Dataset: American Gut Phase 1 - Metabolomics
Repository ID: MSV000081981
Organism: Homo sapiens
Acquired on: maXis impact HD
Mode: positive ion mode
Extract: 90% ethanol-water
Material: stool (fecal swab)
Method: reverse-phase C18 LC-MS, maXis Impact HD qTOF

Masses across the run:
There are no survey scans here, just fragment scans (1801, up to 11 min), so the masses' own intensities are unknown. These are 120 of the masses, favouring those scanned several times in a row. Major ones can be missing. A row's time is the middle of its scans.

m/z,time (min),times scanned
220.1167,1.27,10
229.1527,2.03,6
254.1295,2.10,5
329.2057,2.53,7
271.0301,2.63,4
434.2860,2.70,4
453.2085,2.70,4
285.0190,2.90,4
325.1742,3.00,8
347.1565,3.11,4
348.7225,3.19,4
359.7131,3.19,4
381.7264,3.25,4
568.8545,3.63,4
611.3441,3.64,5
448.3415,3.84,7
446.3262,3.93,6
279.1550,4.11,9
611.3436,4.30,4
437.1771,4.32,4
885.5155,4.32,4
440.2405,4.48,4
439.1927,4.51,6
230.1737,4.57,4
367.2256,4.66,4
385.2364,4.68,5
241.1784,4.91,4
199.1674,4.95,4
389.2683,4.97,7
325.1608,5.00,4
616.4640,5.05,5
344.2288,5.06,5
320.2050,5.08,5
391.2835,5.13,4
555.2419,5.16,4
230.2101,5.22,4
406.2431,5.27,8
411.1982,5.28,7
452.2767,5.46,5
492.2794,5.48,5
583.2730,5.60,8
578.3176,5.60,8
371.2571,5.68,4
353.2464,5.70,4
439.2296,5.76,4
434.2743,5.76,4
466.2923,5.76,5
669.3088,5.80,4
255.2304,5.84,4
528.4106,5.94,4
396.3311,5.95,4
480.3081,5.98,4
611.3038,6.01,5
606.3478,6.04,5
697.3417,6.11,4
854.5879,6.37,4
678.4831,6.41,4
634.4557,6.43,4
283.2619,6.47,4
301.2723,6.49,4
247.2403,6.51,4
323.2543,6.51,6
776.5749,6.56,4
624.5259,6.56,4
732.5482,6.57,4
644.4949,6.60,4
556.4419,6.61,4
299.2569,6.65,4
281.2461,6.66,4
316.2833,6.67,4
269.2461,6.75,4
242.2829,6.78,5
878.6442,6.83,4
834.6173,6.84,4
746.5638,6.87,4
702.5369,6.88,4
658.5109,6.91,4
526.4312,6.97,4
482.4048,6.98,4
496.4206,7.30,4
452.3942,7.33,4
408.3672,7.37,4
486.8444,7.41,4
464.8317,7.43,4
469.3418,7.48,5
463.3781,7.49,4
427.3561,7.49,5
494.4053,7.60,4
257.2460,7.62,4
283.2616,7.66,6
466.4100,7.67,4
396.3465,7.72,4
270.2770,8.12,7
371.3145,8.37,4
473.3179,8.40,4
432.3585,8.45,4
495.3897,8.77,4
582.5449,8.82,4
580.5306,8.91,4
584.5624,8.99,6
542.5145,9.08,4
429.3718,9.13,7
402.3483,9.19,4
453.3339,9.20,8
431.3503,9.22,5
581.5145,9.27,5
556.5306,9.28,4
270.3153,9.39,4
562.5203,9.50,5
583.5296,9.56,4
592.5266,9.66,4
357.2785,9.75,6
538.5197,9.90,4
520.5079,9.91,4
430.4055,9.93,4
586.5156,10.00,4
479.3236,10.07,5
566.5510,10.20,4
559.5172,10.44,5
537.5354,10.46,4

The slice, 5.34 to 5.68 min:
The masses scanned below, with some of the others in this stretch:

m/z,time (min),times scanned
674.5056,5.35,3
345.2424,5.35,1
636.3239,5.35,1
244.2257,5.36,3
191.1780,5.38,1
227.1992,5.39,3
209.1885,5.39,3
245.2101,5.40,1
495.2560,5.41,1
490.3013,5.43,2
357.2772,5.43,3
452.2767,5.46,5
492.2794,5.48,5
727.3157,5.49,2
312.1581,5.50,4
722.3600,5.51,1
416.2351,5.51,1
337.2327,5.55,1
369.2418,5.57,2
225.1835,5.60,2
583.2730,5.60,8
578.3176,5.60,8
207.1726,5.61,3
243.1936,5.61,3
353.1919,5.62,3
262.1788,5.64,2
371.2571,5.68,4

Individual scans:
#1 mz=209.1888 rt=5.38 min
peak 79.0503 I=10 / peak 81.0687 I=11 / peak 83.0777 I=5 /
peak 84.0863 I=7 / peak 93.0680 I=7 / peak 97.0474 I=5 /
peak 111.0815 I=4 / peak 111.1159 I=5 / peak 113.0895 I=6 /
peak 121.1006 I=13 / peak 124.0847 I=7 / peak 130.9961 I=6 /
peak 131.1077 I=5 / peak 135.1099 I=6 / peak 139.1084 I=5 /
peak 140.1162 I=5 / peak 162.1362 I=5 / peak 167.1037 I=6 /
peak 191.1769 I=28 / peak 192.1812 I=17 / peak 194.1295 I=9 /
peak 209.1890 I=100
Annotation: The ion is C14H25O+. Possibly formed in the source.

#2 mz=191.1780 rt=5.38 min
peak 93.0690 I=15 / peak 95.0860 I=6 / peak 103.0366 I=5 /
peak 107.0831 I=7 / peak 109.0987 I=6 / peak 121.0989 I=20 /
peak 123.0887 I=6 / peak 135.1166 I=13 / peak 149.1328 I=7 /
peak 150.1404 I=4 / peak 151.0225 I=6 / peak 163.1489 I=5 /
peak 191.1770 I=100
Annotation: The ion is C14H23+. Possibly formed in the source.
Peak formulas, by exact mass:
- 191.1770 precursor
- 149.1328 C11H17+
- 135.1166 C10H15+
- 121.0989 C9H13+
- 109.0987 C8H13+
- 107.0831 C8H11+
- 95.0860 C7H11+
- 93.0690 C7H9+

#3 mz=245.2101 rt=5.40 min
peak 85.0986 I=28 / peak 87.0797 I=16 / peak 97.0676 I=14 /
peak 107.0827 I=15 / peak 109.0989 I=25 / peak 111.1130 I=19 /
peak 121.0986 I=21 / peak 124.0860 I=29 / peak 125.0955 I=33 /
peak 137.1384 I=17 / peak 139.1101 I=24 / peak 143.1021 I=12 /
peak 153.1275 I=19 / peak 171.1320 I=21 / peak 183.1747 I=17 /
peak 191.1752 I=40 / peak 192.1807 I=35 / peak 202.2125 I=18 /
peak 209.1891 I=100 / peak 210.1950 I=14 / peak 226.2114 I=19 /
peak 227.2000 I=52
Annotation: The ion is C14H29O3+.
Structure candidates for C14H28O3 [M+H]+, most likely first:
- hydroxytetradecanoate, CCCCCCCCCCCC(O)CC(=O)O 33%
- 8-hydroxytetradecanoic acid, CCCCCCC(O)CCCCCCC(=O)O 7%
- CCCCCCCCC(O)CCCCC(=O)O 3%
- something else 57%
Peak formulas, by exact mass:
- 227.2000 C14H27O2+
- 209.1891 C14H25O+
- 183.1747 C12H23O+
- 125.0955 C8H13O+
- 121.0986 C9H13+
- 109.0989 C8H13+
- 107.0827 C8H11+
- 87.0797 C5H11O+
- 85.0986 C6H13+

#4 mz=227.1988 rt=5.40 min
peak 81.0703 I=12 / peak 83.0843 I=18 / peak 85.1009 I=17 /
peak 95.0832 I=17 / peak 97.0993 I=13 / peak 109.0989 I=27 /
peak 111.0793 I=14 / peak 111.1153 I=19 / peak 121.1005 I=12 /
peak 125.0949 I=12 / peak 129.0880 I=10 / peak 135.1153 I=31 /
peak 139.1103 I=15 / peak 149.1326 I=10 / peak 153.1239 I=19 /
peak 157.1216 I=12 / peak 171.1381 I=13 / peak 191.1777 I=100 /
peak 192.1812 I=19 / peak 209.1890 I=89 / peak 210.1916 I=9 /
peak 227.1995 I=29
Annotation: The ion is C14H27O2+.
Peak formulas, by exact mass:
- 227.1995 precursor
- 209.1890 C14H25O+
- 191.1777 C14H23+
- 171.1381 C10H19O2+
- 157.1216 C9H17O2+
- 149.1326 C11H17+
- 139.1103 C9H15O+
- 129.0880 C7H13O2+
- 125.0949 C8H13O+
- 121.1005 C9H13+
- 111.1153 C8H15+
- 111.0793 C7H11O+
- 109.0989 C8H13+
- 97.0993 C7H13+
- 95.0832 C7H11+
- 85.1009 C6H13+
- 83.0843 C6H11+
- 81.0703 C6H9+

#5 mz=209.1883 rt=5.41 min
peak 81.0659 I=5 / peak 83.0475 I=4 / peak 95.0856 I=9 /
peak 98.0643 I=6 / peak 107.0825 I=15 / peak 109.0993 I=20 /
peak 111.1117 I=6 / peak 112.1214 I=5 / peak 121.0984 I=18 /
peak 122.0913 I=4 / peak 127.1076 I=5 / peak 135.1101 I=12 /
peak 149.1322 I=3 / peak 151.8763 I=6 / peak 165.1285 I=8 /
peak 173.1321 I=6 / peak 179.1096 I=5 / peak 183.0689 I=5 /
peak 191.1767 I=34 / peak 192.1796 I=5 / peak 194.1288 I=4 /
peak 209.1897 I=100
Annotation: The ion is C14H25O+. Possibly formed in the source.

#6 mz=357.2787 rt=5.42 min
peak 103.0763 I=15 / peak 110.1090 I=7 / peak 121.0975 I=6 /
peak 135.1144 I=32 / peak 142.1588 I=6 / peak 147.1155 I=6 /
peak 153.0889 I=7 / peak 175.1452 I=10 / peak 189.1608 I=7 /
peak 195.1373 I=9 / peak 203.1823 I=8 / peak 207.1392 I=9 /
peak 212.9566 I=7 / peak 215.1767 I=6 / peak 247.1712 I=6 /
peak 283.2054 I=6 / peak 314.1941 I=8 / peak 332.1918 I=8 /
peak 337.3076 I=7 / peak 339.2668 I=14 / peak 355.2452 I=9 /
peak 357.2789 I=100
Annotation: The ion is C24H37O2+. This scan alone may not settle the call.

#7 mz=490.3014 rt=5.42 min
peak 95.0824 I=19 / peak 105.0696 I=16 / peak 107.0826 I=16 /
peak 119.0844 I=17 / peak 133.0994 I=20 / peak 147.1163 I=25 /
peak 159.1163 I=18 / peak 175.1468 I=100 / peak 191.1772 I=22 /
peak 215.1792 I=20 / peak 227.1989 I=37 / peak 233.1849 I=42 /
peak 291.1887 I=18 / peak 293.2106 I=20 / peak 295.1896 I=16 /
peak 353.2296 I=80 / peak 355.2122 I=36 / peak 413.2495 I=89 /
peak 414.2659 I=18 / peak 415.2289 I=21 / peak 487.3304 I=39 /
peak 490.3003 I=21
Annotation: Best ion formula, uncertain: C24H44NO9+. This scan alone may not settle the call.
Peak formulas, by exact mass:
- 490.3003 precursor
- 415.2289 C21H35O8+
- 414.2659 C18H40NO9+
- 413.2495 C22H37O7+
- 353.2296 C20H33O5+
- 295.1896 C17H27O4+
- 227.1989 C14H27O2+
- 215.1792 C16H23+
- 191.1772 C14H23+
- 175.1468 C13H19+
- 159.1163 C12H15+
- 147.1163 C11H15+
- 133.0994 C10H13+
- 119.0844 C9H11+
- 105.0696 C8H9+

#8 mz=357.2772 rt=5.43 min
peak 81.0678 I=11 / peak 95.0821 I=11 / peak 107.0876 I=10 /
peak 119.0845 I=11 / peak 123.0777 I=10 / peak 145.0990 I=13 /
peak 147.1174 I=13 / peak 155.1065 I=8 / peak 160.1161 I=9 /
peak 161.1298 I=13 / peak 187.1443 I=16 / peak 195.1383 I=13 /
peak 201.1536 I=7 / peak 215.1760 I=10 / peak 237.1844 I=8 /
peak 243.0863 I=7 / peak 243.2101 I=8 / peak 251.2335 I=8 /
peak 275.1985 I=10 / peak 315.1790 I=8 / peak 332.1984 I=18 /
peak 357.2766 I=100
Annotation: Best ion formula, uncertain: C24H37O2+.
Peak formulas, by exact mass:
- 357.2766 precursor
- 275.1985 C18H27O2+
- 251.2335 C17H31O+
- 243.2101 C18H27+
- 237.1844 C15H25O2+
- 215.1760 C16H23+
- 195.1383 C12H19O2+
- 187.1443 C14H19+
- 161.1298 C12H17+
- 155.1065 C9H15O2+
- 145.0990 C11H13+
- 123.0777 C8H11O+
- 119.0845 C9H11+
- 81.0678 C6H9+

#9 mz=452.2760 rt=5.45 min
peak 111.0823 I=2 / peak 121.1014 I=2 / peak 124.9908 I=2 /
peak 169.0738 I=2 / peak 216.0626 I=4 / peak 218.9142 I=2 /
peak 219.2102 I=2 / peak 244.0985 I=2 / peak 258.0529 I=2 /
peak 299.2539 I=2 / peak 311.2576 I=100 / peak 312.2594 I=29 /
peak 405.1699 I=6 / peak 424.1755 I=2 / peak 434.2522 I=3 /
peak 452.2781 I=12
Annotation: LPE 16:1, C21H42NO7P, [M+H]+; lysophosphatidylethanolamine by its class-specific fragments.
Peak formulas, by exact mass:
- 452.2781 precursor
- 311.2576 C19H35O3+

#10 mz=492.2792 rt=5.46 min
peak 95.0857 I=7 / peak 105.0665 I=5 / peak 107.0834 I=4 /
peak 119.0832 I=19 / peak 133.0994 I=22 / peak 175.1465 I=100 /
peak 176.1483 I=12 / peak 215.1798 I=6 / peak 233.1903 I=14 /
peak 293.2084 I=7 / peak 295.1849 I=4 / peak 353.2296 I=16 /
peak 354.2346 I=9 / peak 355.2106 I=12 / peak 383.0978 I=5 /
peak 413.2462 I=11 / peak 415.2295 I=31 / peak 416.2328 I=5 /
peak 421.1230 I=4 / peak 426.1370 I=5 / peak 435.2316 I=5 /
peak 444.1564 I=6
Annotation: C23H42NO10+; most likely C23H38O10 as [M+NH4]+. No structure assigned. Class: Carboxylic acids and derivatives.
Structure candidates for C23H38O10 [M+NH4]+, most likely first:
- (4,6,7,9-tetraacetyloxy-5-propyldecan-2-yl) acetate, CCCC(C(CC(C)OC(C)=O)OC(C)=O)C(OC(C)=O)C(CC(C)OC(C)=O)OC(C)=O 9%
- CCCC(CC(CC(CC(CC(C)OC(C)=O)OC(C)=O)OC(C)=O)OC(C)=O)OC(C)=O (in silico) 5%
- something else 86%
Peak formulas, by exact mass:
- 415.2295 C21H35O8+
- 413.2462 C22H37O7+
- 353.2296 C20H33O5+
- 295.1849 C17H27O4+
- 293.2084 C18H29O3+
- 233.1903 C16H25O+
- 215.1798 C16H23+
- 175.1465 C13H19+
- 133.0994 C10H13+
- 119.0832 C9H11+
- 107.0834 C8H11+
- 95.0857 C7H11+

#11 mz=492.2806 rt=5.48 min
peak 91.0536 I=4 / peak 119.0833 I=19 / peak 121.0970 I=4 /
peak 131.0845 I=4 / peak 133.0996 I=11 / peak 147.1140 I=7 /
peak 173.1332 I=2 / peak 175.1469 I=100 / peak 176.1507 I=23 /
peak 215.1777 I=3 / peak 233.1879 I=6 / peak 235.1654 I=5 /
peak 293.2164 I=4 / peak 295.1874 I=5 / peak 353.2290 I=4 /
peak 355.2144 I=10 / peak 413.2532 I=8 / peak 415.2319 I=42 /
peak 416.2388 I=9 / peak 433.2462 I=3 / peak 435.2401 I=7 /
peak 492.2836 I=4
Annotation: C23H42NO10+; most likely C23H38O10 as [M+NH4]+. No structure assigned. Class: Carboxylic acids and derivatives.
Structure candidates for C23H38O10 [M+NH4]+, most likely first:
- (4,6,7,9-tetraacetyloxy-5-propyldecan-2-yl) acetate, CCCC(C(CC(C)OC(C)=O)OC(C)=O)C(OC(C)=O)C(CC(C)OC(C)=O)OC(C)=O 9%
- CCCC(CC(CC(CC(CC(C)OC(C)=O)OC(C)=O)OC(C)=O)OC(C)=O)OC(C)=O (in silico) 5%
- something else 86%
Peak formulas, by exact mass:
- 415.2319 C21H35O8+
- 413.2532 C22H37O7+
- 295.1874 C17H27O4+
- 235.1654 C15H23O2+
- 233.1879 C16H25O+
- 175.1469 C13H19+
- 147.1140 C11H15+
- 133.0996 C10H13+
- 119.0833 C9H11+

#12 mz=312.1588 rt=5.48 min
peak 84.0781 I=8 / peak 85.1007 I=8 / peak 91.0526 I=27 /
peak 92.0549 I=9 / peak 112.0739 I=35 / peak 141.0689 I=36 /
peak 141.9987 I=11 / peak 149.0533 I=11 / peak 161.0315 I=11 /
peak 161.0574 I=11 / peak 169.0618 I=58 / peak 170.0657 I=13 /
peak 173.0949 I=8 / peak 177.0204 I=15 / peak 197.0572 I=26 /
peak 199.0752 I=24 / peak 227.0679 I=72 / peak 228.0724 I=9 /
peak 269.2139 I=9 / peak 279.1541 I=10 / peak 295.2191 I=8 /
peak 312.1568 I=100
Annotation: [M+H]+ of C19H21NO3, probably Piperettine, O=C(C=CC=CC=Cc1ccc2c(c1)OCO2)N1CCCCC1. Class: Benzodioxoles.
Structure candidates for C19H21NO3 [M+H]+, most likely first:
- Piperettine, O=C(C=CC=CC=Cc1ccc2c(c1)OCO2)N1CCCCC1 71%
- something else 29%
Peak formulas, by exact mass:
- 312.1568 precursor
- 227.0679 C14H11O3+ (piece *C(=O)C=CC=CC=Cc1ccc2c(c1)OCO2)
- 199.0752 C13H11O2+ (piece *C=CC=CC=Cc1ccc2c(c1)OCO2)
- 197.0572 C13H9O2+
- 173.0949 C12H13O+
- 169.0618 C12H9O+
- 161.0574 C10H9O2+
- 141.0689 C11H9+
- 112.0739 C6H10NO+ (piece *C(=O)N1CCCCC1)
- 91.0526 C7H7+ benzyl/tropylium
- 85.1007 C6H13+

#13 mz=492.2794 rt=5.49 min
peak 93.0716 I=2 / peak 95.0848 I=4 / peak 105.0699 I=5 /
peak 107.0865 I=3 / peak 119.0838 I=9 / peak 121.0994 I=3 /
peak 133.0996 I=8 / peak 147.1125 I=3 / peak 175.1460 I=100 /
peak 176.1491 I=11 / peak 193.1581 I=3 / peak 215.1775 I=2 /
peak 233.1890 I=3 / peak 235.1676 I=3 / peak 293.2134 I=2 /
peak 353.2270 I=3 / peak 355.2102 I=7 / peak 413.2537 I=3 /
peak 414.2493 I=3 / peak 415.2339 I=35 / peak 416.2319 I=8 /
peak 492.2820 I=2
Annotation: Best ion formula, uncertain: C23H42NO10+. Class: Carboxylic acids and derivatives.
Peak formulas, by exact mass:
- 355.2102 C19H31O6+
- 175.1460 C13H19+
- 133.0996 C10H13+
- 119.0838 C9H11+
- 105.0699 C8H9+
- 95.0848 C7H11+

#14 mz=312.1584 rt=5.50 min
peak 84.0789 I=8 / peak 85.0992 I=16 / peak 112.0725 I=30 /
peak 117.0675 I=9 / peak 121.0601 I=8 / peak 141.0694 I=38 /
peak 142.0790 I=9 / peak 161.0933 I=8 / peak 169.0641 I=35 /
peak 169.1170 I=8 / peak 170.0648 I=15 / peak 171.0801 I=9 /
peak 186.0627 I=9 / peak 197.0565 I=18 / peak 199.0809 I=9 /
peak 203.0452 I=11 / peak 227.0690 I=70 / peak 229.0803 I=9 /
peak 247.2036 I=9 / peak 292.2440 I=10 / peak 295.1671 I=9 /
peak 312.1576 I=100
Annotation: [M+H]+ of C19H21NO3, probably Piperettine, O=C(C=CC=CC=Cc1ccc2c(c1)OCO2)N1CCCCC1. Class: Benzodioxoles.
Structure candidates for C19H21NO3 [M+H]+, most likely first:
- Piperettine, O=C(C=CC=CC=Cc1ccc2c(c1)OCO2)N1CCCCC1 71%
- something else 29%
Peak formulas, by exact mass:
- 312.1576 precursor
- 227.0690 C14H11O3+ (piece *C(=O)C=CC=CC=Cc1ccc2c(c1)OCO2)
- 197.0565 C13H9O2+
- 171.0801 C12H11O+
- 169.0641 C12H9O+
- 161.0933 C11H13O+
- 141.0694 C11H9+
- 117.0675 C9H9+
- 85.0992 C6H13+
- 84.0789 C5H10N+ tetrahydropyridinium (piperidine type)

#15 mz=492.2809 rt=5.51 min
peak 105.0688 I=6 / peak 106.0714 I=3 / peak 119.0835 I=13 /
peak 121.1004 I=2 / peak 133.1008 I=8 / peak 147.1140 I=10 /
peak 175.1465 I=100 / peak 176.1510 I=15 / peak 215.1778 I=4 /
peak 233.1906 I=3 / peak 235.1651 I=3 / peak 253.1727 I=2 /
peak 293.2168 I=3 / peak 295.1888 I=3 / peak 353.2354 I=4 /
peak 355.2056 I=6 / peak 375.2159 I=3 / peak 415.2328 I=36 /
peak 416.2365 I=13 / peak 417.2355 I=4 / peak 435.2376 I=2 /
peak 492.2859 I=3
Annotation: C23H42NO10+; most likely C23H38O10 as [M+NH4]+. No structure assigned. Class: Carboxylic acids and derivatives.
Structure candidates for C23H38O10 [M+NH4]+, most likely first:
- (4,6,7,9-tetraacetyloxy-5-propyldecan-2-yl) acetate, CCCC(C(CC(C)OC(C)=O)OC(C)=O)C(OC(C)=O)C(CC(C)OC(C)=O)OC(C)=O 9%
- CCCC(CC(CC(CC(CC(C)OC(C)=O)OC(C)=O)OC(C)=O)OC(C)=O)OC(C)=O (in silico) 5%
- something else 86%
Peak formulas, by exact mass:
- 415.2328 C21H35O8+
- 355.2056 C19H31O6+
- 175.1465 C13H19+
- 147.1140 C11H15+
- 133.1008 C10H13+
- 119.0835 C9H11+
- 105.0688 C8H9+

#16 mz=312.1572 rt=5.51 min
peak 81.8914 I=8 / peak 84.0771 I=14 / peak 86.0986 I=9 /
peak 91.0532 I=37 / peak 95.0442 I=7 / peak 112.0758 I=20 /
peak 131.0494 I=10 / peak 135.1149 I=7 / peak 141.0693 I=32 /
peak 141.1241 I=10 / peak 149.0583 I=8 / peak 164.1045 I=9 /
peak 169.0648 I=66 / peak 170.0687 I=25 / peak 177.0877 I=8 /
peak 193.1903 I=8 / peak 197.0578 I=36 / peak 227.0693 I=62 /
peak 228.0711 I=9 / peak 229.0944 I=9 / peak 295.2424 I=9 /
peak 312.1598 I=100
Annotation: [M+H]+ of C19H21NO3, probably Piperettine, O=C(C=CC=CC=Cc1ccc2c(c1)OCO2)N1CCCCC1. Class: Benzodioxoles.
Structure candidates for C19H21NO3 [M+H]+, most likely first:
- Piperettine, O=C(C=CC=CC=Cc1ccc2c(c1)OCO2)N1CCCCC1 72%
- something else 28%
Peak formulas, by exact mass:
- 312.1598 precursor
- 227.0693 C14H11O3+ (piece *C(=O)C=CC=CC=Cc1ccc2c(c1)OCO2)
- 197.0578 C13H9O2+
- 177.0877 C11H13O2+
- 169.0648 C12H9O+
- 164.1045 C10H14NO+ (piece *C=CC=CC(=O)N1CCCCC1)
- 149.0583 C9H9O2+ (piece *C=Cc1ccc2c(c1)OCO2)
- 141.0693 C11H9+
- 135.1149 C10H15+
- 131.0494 C9H7O+
- 112.0758 C6H10NO+ (piece *C(=O)N1CCCCC1)
- 91.0532 C7H7+ benzyl/tropylium

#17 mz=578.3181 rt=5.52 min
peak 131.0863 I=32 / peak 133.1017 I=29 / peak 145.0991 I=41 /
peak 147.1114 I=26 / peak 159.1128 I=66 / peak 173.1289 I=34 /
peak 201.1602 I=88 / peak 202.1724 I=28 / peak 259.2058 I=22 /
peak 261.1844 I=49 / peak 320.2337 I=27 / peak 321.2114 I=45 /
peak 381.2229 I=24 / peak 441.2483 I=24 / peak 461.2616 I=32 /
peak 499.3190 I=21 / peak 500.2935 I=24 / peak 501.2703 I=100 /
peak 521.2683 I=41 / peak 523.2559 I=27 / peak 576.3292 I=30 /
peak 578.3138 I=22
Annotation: Best ion formula, uncertain: C27H48NO12+. This scan alone may not settle the call.
Peak formulas, by exact mass:
- 578.3138 precursor
- 381.2229 C21H33O6+
- 261.1844 C17H25O2+
- 259.2058 C18H27O+
- 201.1602 C15H21+
- 173.1289 C13H17+
- 145.0991 C11H13+
- 133.1017 C10H13+

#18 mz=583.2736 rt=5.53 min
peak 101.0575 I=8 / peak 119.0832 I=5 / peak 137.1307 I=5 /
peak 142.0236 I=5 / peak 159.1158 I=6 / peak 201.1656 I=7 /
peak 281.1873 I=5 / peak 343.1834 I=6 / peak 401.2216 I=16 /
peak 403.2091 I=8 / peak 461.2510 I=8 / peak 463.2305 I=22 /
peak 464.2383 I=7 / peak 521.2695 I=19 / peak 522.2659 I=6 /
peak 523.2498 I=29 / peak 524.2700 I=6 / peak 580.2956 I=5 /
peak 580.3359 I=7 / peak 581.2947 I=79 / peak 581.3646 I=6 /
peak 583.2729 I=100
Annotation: Best ion formula, uncertain: C27H44NaO12+. This scan alone may not settle the call.
Peak formulas, by exact mass:
- 583.2729 precursor
- 521.2695 C26H42NaO9+
- 403.2091 C21H32NaO6+
- 401.2216 C22H34NaO5+
- 343.1834 C19H28NaO4+
- 159.1158 C12H15+
- 137.1307 C10H17+
- 101.0575 C5H9O2+

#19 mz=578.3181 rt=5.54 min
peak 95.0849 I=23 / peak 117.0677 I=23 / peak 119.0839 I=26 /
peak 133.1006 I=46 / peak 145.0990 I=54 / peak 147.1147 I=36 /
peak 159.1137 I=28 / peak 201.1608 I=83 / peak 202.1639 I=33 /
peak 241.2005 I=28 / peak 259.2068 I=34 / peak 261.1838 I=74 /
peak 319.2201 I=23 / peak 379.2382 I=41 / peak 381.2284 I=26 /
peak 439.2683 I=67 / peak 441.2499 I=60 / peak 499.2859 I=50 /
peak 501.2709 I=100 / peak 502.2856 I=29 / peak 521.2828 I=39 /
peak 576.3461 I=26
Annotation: Best ion formula, uncertain: C27H48NO12+. This scan alone may not settle the call.
Peak formulas, by exact mass:
- 502.2856 C21H44NO12+
- 499.2859 C26H43O9+
- 439.2683 C24H39O7+
- 319.2201 C20H31O3+
- 261.1838 C17H25O2+
- 201.1608 C15H21+
- 159.1137 C12H15+
- 147.1147 C11H15+
- 145.0990 C11H13+
- 133.1006 C10H13+
- 119.0839 C9H11+
- 117.0677 C9H9+
- 95.0849 C7H11+

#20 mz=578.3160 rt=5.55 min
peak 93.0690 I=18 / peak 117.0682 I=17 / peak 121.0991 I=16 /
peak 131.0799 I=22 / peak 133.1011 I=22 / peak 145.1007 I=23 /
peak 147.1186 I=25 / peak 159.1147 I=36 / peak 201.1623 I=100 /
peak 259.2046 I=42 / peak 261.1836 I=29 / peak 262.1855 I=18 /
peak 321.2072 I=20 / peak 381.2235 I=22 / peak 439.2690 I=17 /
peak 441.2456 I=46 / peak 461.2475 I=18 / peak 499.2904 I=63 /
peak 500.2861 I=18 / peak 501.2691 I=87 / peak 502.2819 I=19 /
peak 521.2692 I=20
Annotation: Best ion formula, uncertain: C27H48NO12+. This scan alone may not settle the call.
Structure candidates for C27H44O12 [M+NH4]+, most likely first:
- CC(C)C1CCC(COC2OC(CO)C(O)C(O)C2O)=C2CCC(COC3OC(CO)C(O)C(O)C3O)=CC21 7%
- CC1=CC2C(=C(COC3OC(CO)C(O)C(O)C3O)CCC2C(C)COC2OC(CO)C(O)C(O)C2O)CC1 5%
- something else 88%
Peak formulas, by exact mass:
- 502.2819 C21H44NO12+
- 501.2691 C25H41O10+
- 500.2861 C25H42NO9+
- 499.2904 C26H43O9+
- 461.2475 C26H37O7+
- 441.2456 C23H37O8+
- 439.2690 C24H39O7+
- 381.2235 C21H33O6+
- 261.1836 C17H25O2+
- 259.2046 C18H27O+
- 201.1623 C15H21+
- 159.1147 C12H15+
- 145.1007 C11H13+
- 133.1011 C10H13+
- 121.0991 C9H13+
- 117.0682 C9H9+
- 93.0690 C7H9+

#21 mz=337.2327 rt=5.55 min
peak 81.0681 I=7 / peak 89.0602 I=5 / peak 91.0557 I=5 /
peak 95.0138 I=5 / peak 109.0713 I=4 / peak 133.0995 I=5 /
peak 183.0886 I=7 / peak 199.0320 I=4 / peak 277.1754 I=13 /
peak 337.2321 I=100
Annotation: Best ion formula, uncertain: C20H33O4+. This scan alone may not settle the call.
Peak formulas, by exact mass:
- 337.2321 precursor
- 277.1754 C17H25O3+
- 133.0995 C10H13+
- 81.0681 C6H9+

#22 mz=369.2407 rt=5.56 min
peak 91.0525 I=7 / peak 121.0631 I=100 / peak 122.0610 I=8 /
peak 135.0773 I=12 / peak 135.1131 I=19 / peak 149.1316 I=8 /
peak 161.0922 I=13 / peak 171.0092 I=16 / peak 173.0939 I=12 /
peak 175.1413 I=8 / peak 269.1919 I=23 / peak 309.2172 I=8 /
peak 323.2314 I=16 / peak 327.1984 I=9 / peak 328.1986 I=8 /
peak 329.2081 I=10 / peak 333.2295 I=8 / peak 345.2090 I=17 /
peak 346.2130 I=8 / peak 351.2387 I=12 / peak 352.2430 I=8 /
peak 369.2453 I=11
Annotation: C24H33O3+; most likely C24H32O3 as [M+H]+. No structure assigned.
Structure candidates for C24H32O3 [M+H]+, most likely first:
- CCC=CCOC1CC2C(CCC3(C)C(=O)CCC23)C2(C)C=CC(=O)C=C12 13%
- CC12C=CC(=O)C=C1CCC1C2CCC2(C)C(OC3=CCCC3O)CCC12 (in silico) 8%
- CC(C=CC(=O)O)C1CCC2C3CCC4=CC(=O)C=CC4(C)C3CCC12C 4%
- something else 75%
Peak formulas, by exact mass:
- 329.2081 C21H29O3+
- 323.2314 C23H31O+
- 309.2172 C22H29O+
- 173.0939 C12H13O+
- 149.1316 C11H17+
- 121.0631 C8H9O+
- 91.0525 C7H7+

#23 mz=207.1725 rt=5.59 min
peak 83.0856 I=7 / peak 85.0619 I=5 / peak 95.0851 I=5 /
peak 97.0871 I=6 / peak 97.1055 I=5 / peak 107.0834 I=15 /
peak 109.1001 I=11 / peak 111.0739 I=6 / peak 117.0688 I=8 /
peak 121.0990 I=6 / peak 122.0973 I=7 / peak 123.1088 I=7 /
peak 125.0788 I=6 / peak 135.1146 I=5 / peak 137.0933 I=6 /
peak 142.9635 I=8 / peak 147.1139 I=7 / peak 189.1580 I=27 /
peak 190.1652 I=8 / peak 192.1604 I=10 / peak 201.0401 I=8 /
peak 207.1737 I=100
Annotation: Best ion formula, uncertain: C14H23O+.

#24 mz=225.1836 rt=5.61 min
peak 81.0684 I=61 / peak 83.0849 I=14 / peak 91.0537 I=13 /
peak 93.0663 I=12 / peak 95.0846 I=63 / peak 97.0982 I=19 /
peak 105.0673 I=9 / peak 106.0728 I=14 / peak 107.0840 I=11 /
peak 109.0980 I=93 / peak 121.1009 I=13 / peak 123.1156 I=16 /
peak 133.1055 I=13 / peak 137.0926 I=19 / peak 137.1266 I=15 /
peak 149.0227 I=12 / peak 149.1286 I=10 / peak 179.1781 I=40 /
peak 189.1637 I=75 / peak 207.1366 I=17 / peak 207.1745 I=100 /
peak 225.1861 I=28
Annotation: The ion is C14H25O2+.
Peak formulas, by exact mass:
- 207.1745 C14H23O+
- 189.1637 C14H21+
- 179.1781 C13H23+
- 123.1156 C9H15+
- 121.1009 C9H13+
- 107.0840 C8H11+
- 105.0673 C8H9+
- 95.0846 C7H11+
- 91.0537 C7H7+
- 83.0849 C6H11+
- 81.0684 C6H9+

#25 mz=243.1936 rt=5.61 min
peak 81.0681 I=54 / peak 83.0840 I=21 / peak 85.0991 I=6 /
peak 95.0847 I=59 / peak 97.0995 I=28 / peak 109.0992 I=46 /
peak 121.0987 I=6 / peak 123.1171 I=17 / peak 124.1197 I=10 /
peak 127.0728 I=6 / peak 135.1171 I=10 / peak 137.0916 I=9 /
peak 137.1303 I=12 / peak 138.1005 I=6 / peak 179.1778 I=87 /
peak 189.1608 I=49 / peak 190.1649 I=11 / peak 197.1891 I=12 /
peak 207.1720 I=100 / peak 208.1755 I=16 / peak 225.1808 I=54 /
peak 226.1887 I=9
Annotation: C14H27O3+; most likely C14H26O3 as [M+H]+. No structure assigned.
Peak formulas, by exact mass:
- 225.1808 C14H25O2+
- 207.1720 C14H23O+
- 197.1891 C13H25O+
- 189.1608 C14H21+
- 179.1778 C13H23+
- 137.1303 C10H17+
- 127.0728 C7H11O2+
- 123.1171 C9H15+
- 121.0987 C9H13+
- 109.0992 C8H13+
- 97.0995 C7H13+
- 95.0847 C7H11+
- 85.0991 C6H13+
- 83.0840 C6H11+
- 81.0681 C6H9+

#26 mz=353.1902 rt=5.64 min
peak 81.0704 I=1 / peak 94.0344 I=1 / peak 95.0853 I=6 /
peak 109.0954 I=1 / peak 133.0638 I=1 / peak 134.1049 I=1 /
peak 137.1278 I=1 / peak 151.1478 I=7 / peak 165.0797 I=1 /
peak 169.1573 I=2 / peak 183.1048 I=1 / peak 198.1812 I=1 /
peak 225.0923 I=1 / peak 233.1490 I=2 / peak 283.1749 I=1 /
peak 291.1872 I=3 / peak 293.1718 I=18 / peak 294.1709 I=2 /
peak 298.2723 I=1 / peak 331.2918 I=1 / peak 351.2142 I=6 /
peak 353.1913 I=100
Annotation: C17H30NaO6+; most likely C17H30O6 as [M+Na]+. No structure assigned.
Structure candidates for C17H30O6 [M+Na]+, most likely first:
- (3,7-diacetyloxy-2,8-dimethylnonan-5-yl) acetate, CC(=O)OC(CC(OC(C)=O)C(C)C)CC(OC(C)=O)C(C)C 11%
- 2,2-bis(acetyloxymethyl)nonyl acetate, CCCCCCCC(COC(C)=O)(COC(C)=O)COC(C)=O 11%
- something else 78%
Peak formulas, by exact mass:
- 353.1913 precursor
- 291.1872 C16H28NaO3+
- 169.1573 C11H21O+
- 151.1478 C11H19+
- 133.0638 C9H9O+
- 95.0853 C7H11+
- 81.0704 C6H9+

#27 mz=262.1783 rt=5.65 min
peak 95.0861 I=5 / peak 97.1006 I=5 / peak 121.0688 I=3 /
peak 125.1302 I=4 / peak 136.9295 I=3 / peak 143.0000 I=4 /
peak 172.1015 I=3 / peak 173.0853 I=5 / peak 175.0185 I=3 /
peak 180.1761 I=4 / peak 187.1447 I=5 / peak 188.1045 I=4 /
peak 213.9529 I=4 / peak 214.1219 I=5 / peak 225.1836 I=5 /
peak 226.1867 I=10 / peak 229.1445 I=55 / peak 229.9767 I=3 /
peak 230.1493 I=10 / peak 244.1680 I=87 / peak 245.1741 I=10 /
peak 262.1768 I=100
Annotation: C16H24NO2+; most likely C16H23NO2 as [M+H]+. No structure assigned.
Peak formulas, by exact mass:
- 262.1768 precursor
- 244.1680 C16H22NO+
- 214.1219 C14H16NO+
- 188.1045 C12H14NO+
- 187.1447 C14H19+
- 125.1302 C9H17+
- 97.1006 C7H13+
- 95.0861 C7H11+

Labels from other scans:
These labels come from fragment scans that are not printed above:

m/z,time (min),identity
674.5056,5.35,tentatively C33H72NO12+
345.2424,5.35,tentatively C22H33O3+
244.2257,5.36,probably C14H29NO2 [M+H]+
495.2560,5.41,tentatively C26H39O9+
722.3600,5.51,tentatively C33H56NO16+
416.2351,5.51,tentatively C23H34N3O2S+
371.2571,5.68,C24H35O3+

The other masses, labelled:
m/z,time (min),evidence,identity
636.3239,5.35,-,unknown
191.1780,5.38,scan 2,C14H23+
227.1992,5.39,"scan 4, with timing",probably [M+H-NH3]+ of the molecule that gives 244.2257 (C14H29NO2)
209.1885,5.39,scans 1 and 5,probably C14H25O+
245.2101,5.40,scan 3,C14H29O3+
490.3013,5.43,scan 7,tentatively C24H44NO9+
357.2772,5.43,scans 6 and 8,probably C24H37O2+
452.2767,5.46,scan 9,"LPE 16:1, C21H42NO7P [M+H]+"
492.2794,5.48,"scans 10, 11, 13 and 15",probably C23H38O10 [M+NH4]+
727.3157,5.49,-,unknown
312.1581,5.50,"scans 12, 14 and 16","likely Piperettine, C19H21NO3 [M+H]+"
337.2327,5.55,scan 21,tentatively C20H33O4+
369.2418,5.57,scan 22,probably C24H32O3 [M+H]+
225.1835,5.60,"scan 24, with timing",probably [M+H-H2O]+ of the molecule that gives 243.1936 (C14H26O3)
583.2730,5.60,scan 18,tentatively C27H44NaO12+
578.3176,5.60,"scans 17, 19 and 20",tentatively C27H48NO12+
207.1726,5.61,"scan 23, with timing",probably [M+H-2H2O]+ of the molecule that gives 243.1936 (C14H26O3)
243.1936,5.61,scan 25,probably C14H26O3 [M+H]+
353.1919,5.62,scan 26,probably C17H30O6 [M+Na]+
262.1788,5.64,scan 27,probably C16H23NO2 [M+H]+

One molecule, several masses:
- At 5.36 min, 2 masses probably come from one molecule, C14H29NO2: 244.2257 [M+H]+ and 227.1992 [M+H-NH3]+.
- At 5.61 min, 3 masses probably come from one molecule, C14H26O3: 243.1936 [M+H]+, 225.1835 [M+H-H2O]+ and 207.1726 [M+H-2H2O]+.